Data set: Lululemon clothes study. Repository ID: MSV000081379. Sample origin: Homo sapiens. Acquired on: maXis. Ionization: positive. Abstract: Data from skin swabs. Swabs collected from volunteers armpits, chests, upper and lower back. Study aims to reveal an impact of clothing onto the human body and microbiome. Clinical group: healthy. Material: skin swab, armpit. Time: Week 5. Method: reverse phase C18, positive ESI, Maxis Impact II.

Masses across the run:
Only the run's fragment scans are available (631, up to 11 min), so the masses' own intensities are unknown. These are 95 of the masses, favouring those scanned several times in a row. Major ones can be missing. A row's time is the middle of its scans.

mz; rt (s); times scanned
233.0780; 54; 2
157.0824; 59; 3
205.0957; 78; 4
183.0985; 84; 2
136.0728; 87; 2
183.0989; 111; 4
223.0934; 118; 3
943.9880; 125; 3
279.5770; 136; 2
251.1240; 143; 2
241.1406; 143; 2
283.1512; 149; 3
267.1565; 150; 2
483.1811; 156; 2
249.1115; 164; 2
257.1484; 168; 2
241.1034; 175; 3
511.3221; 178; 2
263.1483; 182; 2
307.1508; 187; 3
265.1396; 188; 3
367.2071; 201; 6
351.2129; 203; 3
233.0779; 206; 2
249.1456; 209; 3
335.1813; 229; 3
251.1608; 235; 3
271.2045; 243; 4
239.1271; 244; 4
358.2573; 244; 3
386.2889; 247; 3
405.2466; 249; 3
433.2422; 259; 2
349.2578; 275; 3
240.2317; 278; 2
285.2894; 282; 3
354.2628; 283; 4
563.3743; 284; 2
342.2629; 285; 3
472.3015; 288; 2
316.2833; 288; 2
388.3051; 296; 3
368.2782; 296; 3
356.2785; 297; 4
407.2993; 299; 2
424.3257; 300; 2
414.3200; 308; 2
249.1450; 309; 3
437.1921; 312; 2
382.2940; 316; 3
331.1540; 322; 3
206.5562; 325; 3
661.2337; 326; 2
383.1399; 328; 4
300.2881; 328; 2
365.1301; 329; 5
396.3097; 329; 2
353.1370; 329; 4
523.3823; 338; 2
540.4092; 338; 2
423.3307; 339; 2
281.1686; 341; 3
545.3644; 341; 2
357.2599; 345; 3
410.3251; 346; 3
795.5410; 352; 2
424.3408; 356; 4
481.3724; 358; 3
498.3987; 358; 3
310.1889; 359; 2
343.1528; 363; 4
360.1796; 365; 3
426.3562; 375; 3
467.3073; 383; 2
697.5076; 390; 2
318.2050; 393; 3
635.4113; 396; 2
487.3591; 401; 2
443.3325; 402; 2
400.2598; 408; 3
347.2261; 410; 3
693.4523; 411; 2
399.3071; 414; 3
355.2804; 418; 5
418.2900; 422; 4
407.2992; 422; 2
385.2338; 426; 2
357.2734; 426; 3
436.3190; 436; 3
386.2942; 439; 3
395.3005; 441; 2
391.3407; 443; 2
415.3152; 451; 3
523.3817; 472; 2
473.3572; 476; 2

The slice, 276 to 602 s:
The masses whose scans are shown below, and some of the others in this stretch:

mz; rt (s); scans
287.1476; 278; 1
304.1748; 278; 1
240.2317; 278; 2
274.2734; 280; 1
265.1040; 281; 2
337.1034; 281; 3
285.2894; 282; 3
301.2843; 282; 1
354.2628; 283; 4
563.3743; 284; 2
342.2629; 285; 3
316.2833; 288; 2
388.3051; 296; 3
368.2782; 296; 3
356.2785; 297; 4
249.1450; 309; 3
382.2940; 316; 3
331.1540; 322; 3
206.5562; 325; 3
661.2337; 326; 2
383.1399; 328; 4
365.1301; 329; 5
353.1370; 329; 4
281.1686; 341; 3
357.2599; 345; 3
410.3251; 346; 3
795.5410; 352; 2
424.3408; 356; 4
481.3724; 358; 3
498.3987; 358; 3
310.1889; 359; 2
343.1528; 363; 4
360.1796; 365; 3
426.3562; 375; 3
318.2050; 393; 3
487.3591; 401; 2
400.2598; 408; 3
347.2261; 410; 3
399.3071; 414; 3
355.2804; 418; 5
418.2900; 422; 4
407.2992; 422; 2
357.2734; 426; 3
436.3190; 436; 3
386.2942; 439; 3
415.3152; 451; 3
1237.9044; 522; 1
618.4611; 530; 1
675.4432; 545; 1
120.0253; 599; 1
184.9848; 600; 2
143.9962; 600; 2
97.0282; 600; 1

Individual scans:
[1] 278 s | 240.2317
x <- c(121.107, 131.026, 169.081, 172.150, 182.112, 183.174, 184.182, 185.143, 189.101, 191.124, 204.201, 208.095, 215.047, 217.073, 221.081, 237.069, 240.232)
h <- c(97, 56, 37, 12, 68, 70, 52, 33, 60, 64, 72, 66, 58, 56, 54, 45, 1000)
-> Best ion formula, uncertain: C15H30NO+. A better scan would help confirm this.

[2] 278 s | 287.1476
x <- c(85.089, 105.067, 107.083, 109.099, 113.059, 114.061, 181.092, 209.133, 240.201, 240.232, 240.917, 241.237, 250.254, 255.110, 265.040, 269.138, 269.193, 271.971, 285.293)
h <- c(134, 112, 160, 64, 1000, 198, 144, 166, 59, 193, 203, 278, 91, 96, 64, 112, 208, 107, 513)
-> Best ion formula, uncertain: C14H23O6+. This ion alone may not settle the call. Much of the strong signal is not assigned to this ion.

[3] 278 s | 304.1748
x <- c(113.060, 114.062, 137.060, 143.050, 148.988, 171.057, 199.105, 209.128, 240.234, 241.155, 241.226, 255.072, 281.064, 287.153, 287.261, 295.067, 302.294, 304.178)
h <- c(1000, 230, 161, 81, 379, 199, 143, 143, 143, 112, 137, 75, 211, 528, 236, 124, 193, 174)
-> Best ion formula, uncertain: C14H26NO6+. A better scan would help confirm this.

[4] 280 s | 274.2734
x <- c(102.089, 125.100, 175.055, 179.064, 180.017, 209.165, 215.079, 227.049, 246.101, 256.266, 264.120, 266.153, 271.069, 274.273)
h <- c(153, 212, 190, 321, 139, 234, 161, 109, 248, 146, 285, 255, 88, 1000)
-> Best ion formula, uncertain: C16H36NO2+. A better scan would help confirm this. Much of the strong signal is not assigned to this ion.

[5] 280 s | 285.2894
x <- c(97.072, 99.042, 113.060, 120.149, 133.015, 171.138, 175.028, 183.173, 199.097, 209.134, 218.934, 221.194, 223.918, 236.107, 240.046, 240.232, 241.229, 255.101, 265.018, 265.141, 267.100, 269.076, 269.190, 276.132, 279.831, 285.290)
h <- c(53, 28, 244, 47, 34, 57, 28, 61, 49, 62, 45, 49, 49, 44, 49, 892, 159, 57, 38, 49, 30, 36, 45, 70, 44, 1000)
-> Likely formula C17H36N2O ([M+H]+, ion C17H37N2O+). A better scan would help confirm this. Confidence 0.77.
Peak assignments: m/z 285.290 precursor; m/z 241.229 C14H29N2O+ (loss of C3H8); m/z 240.232 C15H30NO+ (loss of C2H7N); m/z 183.173 C12H23O+
Ranked candidates for C17H36N2O [M+H]+: N-[2-(dimethylamino)ethyl]tridecanamide, CCCCCCCCCCCCC(=O)NCCN(C)C (13%); N-[3-(Dimethylamino)propyl]dodecanamide, CCCCCCCCCCCC(=O)NCCCN(C)C (7%); N-[3-(ethylamino)propyl]dodecanamide, CCCCCCCCCCCC(=O)NCCCNCC (6%); not listed (74%)

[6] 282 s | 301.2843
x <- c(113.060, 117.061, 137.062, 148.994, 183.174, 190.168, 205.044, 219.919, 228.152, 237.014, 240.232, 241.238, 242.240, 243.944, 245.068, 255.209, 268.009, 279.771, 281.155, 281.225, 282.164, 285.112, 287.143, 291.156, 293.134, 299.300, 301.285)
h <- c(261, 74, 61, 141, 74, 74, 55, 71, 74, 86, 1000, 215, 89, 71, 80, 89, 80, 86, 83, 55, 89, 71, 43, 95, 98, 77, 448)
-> Likely formula C17H36N2O2 ([M+H]+, ion C17H37N2O2+). A better scan would help confirm this. Confidence 0.90.
Peak assignments: m/z 301.285 precursor; m/z 240.232 C15H30NO+ (loss of C2H7NO); m/z 183.174 C12H23O+; m/z 113.060 C6H9O2+
Ranked candidates for C17H36N2O2 [M+H]+: lauramidopropyl dimethylamine oxide, CCCCCCCCCCCC(=O)NCCC[N+](C)(C)[O-] (45%); not listed (55%)

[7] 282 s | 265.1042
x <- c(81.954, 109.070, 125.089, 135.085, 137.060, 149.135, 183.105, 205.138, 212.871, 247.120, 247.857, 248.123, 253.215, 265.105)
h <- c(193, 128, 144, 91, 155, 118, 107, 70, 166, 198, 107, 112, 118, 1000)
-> Best ion formula, uncertain: C12H18NaO5+. This ion alone may not settle the call. Much of the strong signal is not assigned to this ion.

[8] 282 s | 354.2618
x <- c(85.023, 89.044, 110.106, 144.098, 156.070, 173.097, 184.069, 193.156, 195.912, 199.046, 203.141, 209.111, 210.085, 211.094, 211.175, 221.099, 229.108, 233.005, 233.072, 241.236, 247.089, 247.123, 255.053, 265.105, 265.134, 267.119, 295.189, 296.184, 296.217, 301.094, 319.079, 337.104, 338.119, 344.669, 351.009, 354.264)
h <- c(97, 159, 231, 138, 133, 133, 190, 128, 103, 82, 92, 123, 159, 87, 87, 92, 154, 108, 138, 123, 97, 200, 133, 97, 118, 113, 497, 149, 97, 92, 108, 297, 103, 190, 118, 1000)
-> Best ion formula, uncertain: C20H36NO4+. A better scan would help confirm this. Much of the strong signal is not assigned to this ion.

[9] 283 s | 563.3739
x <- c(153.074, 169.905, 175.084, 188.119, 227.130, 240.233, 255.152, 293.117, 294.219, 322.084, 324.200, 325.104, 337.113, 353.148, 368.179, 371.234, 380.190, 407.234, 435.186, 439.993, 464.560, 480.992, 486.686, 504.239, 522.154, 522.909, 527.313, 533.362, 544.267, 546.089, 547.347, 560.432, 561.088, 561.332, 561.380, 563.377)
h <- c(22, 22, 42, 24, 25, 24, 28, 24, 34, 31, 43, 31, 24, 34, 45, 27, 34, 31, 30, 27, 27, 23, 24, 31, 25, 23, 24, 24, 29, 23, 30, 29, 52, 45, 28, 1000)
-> Best ion formula, uncertain: C27H56NaO10+. This ion alone may not settle the call.

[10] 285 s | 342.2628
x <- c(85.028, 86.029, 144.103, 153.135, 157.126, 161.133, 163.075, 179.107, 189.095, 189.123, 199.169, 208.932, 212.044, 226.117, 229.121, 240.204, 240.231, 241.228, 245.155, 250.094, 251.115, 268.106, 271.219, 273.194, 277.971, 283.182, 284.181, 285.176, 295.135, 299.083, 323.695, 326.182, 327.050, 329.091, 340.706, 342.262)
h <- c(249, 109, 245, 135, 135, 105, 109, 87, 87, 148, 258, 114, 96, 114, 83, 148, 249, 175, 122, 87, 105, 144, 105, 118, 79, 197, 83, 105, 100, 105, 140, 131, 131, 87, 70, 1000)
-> Best ion formula, uncertain: C19H36NO4+.

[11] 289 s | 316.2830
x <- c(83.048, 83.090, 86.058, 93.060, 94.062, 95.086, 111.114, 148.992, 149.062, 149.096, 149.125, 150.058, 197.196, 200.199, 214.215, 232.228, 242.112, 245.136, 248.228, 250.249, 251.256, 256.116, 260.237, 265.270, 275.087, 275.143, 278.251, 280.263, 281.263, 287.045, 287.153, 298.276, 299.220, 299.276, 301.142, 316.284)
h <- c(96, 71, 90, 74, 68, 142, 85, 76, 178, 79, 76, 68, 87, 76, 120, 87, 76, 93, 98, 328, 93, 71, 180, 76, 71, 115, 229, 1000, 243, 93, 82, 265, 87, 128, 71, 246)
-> Best ion formula, uncertain: C18H38NO3+. Confidence 0.85.
Peak assignments: m/z 316.284 precursor; m/z 298.276 C18H36NO2+ (loss of H2O); m/z 280.263 C18H34NO+ (loss of 2 H2O); m/z 232.228 C13H30NO2+ (loss of C5H8O); m/z 214.215 C13H28NO+; m/z 200.199 C12H26NO+; m/z 149.096 C10H13O+; m/z 95.086 C7H11+; m/z 86.058 C4H8NO+; m/z 83.048 C5H7O+
Ranked candidates: FA 18:1+1O, CCCCCCCCC1OC1CCCCCCCC(=O)O as [M+NH4]+ (9%); CC1NC(CCCCCCCCCCC(O)CO)CCC1O as [M+H]+ (4%); not listed (87%)

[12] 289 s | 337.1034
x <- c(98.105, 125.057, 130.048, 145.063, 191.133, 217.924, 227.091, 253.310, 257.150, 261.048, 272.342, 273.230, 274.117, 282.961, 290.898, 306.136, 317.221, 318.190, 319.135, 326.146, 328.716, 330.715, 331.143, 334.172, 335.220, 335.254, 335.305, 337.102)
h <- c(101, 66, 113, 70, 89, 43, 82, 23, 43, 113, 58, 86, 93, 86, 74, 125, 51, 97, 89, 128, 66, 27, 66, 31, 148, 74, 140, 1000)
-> Ion formula C18H18NaO5+; adduct and structure open. This ion alone may not settle the call.

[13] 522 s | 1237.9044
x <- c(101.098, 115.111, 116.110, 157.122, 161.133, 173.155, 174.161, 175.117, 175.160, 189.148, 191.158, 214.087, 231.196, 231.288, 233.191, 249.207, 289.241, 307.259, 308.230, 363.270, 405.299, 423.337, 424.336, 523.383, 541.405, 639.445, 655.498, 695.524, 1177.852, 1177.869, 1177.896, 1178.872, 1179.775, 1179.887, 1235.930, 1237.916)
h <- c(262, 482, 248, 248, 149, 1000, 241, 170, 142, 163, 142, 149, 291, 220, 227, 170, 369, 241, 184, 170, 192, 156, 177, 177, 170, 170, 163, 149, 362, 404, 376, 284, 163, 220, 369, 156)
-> Neutral losses: C2H4O2 to 1177.896. Small ions: 101.098 C6H13O+.

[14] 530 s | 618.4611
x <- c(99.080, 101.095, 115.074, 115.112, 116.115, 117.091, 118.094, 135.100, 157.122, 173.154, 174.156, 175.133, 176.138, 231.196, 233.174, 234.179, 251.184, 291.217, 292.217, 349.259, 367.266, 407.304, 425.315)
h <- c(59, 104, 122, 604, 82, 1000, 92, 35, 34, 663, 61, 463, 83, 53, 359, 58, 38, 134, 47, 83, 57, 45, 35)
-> Formula candidates: C33H64NO9+, score 0.15.

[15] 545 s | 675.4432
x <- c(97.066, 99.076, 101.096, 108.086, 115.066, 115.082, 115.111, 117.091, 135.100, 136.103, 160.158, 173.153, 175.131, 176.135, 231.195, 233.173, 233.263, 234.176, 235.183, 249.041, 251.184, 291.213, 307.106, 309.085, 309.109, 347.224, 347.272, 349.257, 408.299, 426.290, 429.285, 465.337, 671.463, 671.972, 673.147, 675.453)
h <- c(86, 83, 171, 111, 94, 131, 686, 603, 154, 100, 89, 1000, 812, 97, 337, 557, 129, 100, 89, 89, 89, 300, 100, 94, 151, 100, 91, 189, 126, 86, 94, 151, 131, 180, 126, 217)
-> Small ions: 135.100 C6H15O3+. Formula candidates: C39H63O9+, score 0.17; C46H59O4+, score 0.15.

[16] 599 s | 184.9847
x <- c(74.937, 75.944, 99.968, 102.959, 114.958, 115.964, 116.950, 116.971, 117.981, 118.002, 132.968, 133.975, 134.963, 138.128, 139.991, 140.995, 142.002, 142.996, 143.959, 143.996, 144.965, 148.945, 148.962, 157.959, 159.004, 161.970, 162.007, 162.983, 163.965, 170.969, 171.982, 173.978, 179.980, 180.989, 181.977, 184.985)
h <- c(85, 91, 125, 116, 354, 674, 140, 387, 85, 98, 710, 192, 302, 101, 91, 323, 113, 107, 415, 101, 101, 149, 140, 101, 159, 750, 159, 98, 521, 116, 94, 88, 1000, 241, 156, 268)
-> Likely inorganic or metal-containing ion. Confidence 0.80.

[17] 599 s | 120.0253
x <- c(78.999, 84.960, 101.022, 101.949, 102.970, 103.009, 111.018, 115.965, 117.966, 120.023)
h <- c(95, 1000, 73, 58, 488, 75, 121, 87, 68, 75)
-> Likely inorganic or metal-containing ion. Confidence 0.80.

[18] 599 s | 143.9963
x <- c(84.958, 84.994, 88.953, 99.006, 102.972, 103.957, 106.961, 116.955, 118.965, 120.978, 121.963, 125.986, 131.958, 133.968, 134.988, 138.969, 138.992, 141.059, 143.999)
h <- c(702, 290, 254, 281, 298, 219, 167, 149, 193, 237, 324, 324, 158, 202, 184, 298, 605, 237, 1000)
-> Likely inorganic or metal-containing ion. A better scan would help confirm this. Confidence 0.78.

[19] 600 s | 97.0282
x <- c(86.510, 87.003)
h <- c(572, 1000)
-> Best ion formula, uncertain: C5H5O2+. A better scan would help confirm this.

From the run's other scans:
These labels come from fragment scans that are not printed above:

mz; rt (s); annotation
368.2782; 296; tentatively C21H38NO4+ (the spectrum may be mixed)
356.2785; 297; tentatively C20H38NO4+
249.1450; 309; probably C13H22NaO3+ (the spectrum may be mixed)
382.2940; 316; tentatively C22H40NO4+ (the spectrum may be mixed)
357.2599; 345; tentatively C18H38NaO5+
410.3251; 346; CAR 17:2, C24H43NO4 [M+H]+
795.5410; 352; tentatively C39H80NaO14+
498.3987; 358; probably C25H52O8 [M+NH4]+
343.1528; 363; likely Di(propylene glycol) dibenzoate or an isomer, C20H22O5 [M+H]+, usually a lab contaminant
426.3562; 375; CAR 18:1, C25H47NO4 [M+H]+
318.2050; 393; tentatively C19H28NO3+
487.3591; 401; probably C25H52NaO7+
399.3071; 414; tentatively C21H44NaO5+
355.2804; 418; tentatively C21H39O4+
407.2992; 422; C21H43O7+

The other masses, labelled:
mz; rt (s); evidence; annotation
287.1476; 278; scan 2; tentatively C14H23O6+ (the spectrum may be mixed)
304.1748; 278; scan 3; tentatively C14H26NO6+
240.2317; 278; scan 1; tentatively C15H30NO+
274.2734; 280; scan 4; tentatively C16H36NO2+ (the spectrum may be mixed)
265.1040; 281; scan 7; tentatively C12H18NaO5+ (the spectrum may be mixed)
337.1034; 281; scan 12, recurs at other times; probably C18H18NaO5+ (perhaps background, or a peak's tail)
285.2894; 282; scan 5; probably C17H36N2O [M+H]+
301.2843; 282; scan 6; probably C17H36N2O2 [M+H]+
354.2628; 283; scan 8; tentatively C20H36NO4+ (the spectrum may be mixed)
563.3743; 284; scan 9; tentatively C27H56NaO10+
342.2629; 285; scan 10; tentatively C19H36NO4+
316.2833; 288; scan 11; tentatively C18H38NO3+
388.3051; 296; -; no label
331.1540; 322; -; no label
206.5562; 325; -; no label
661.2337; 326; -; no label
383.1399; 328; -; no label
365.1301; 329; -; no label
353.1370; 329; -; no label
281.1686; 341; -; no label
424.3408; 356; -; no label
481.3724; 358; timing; probably [M+H]+ of the molecule that gives 498.3987 (C25H52O8)
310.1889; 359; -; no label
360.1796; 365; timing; probably [M+NH4]+ of the molecule that gives 343.1528 (likely Di(propylene glycol) dibenzoate or an isomer), usually a lab contaminant
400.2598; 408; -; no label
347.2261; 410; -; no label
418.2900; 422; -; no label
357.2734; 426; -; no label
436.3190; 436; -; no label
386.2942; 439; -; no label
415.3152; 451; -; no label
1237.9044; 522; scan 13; no label
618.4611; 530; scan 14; no label
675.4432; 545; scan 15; no label
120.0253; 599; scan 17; probably an inorganic or metal-containing ion
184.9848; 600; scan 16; probably an inorganic or metal-containing ion
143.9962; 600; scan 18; probably an inorganic or metal-containing ion
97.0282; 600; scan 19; tentatively C5H5O2+

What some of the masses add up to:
- At 358 s, 2 masses probably come from one molecule, C25H52O8: 498.3987 [M+NH4]+ and 481.3724 [M+H]+.
- At 363 s, 2 masses probably come from one molecule, likely Di(propylene glycol) dibenzoate or an isomer (C20H22O5), usually a lab contaminant: 343.1528 [M+H]+ and 360.1796 [M+NH4]+.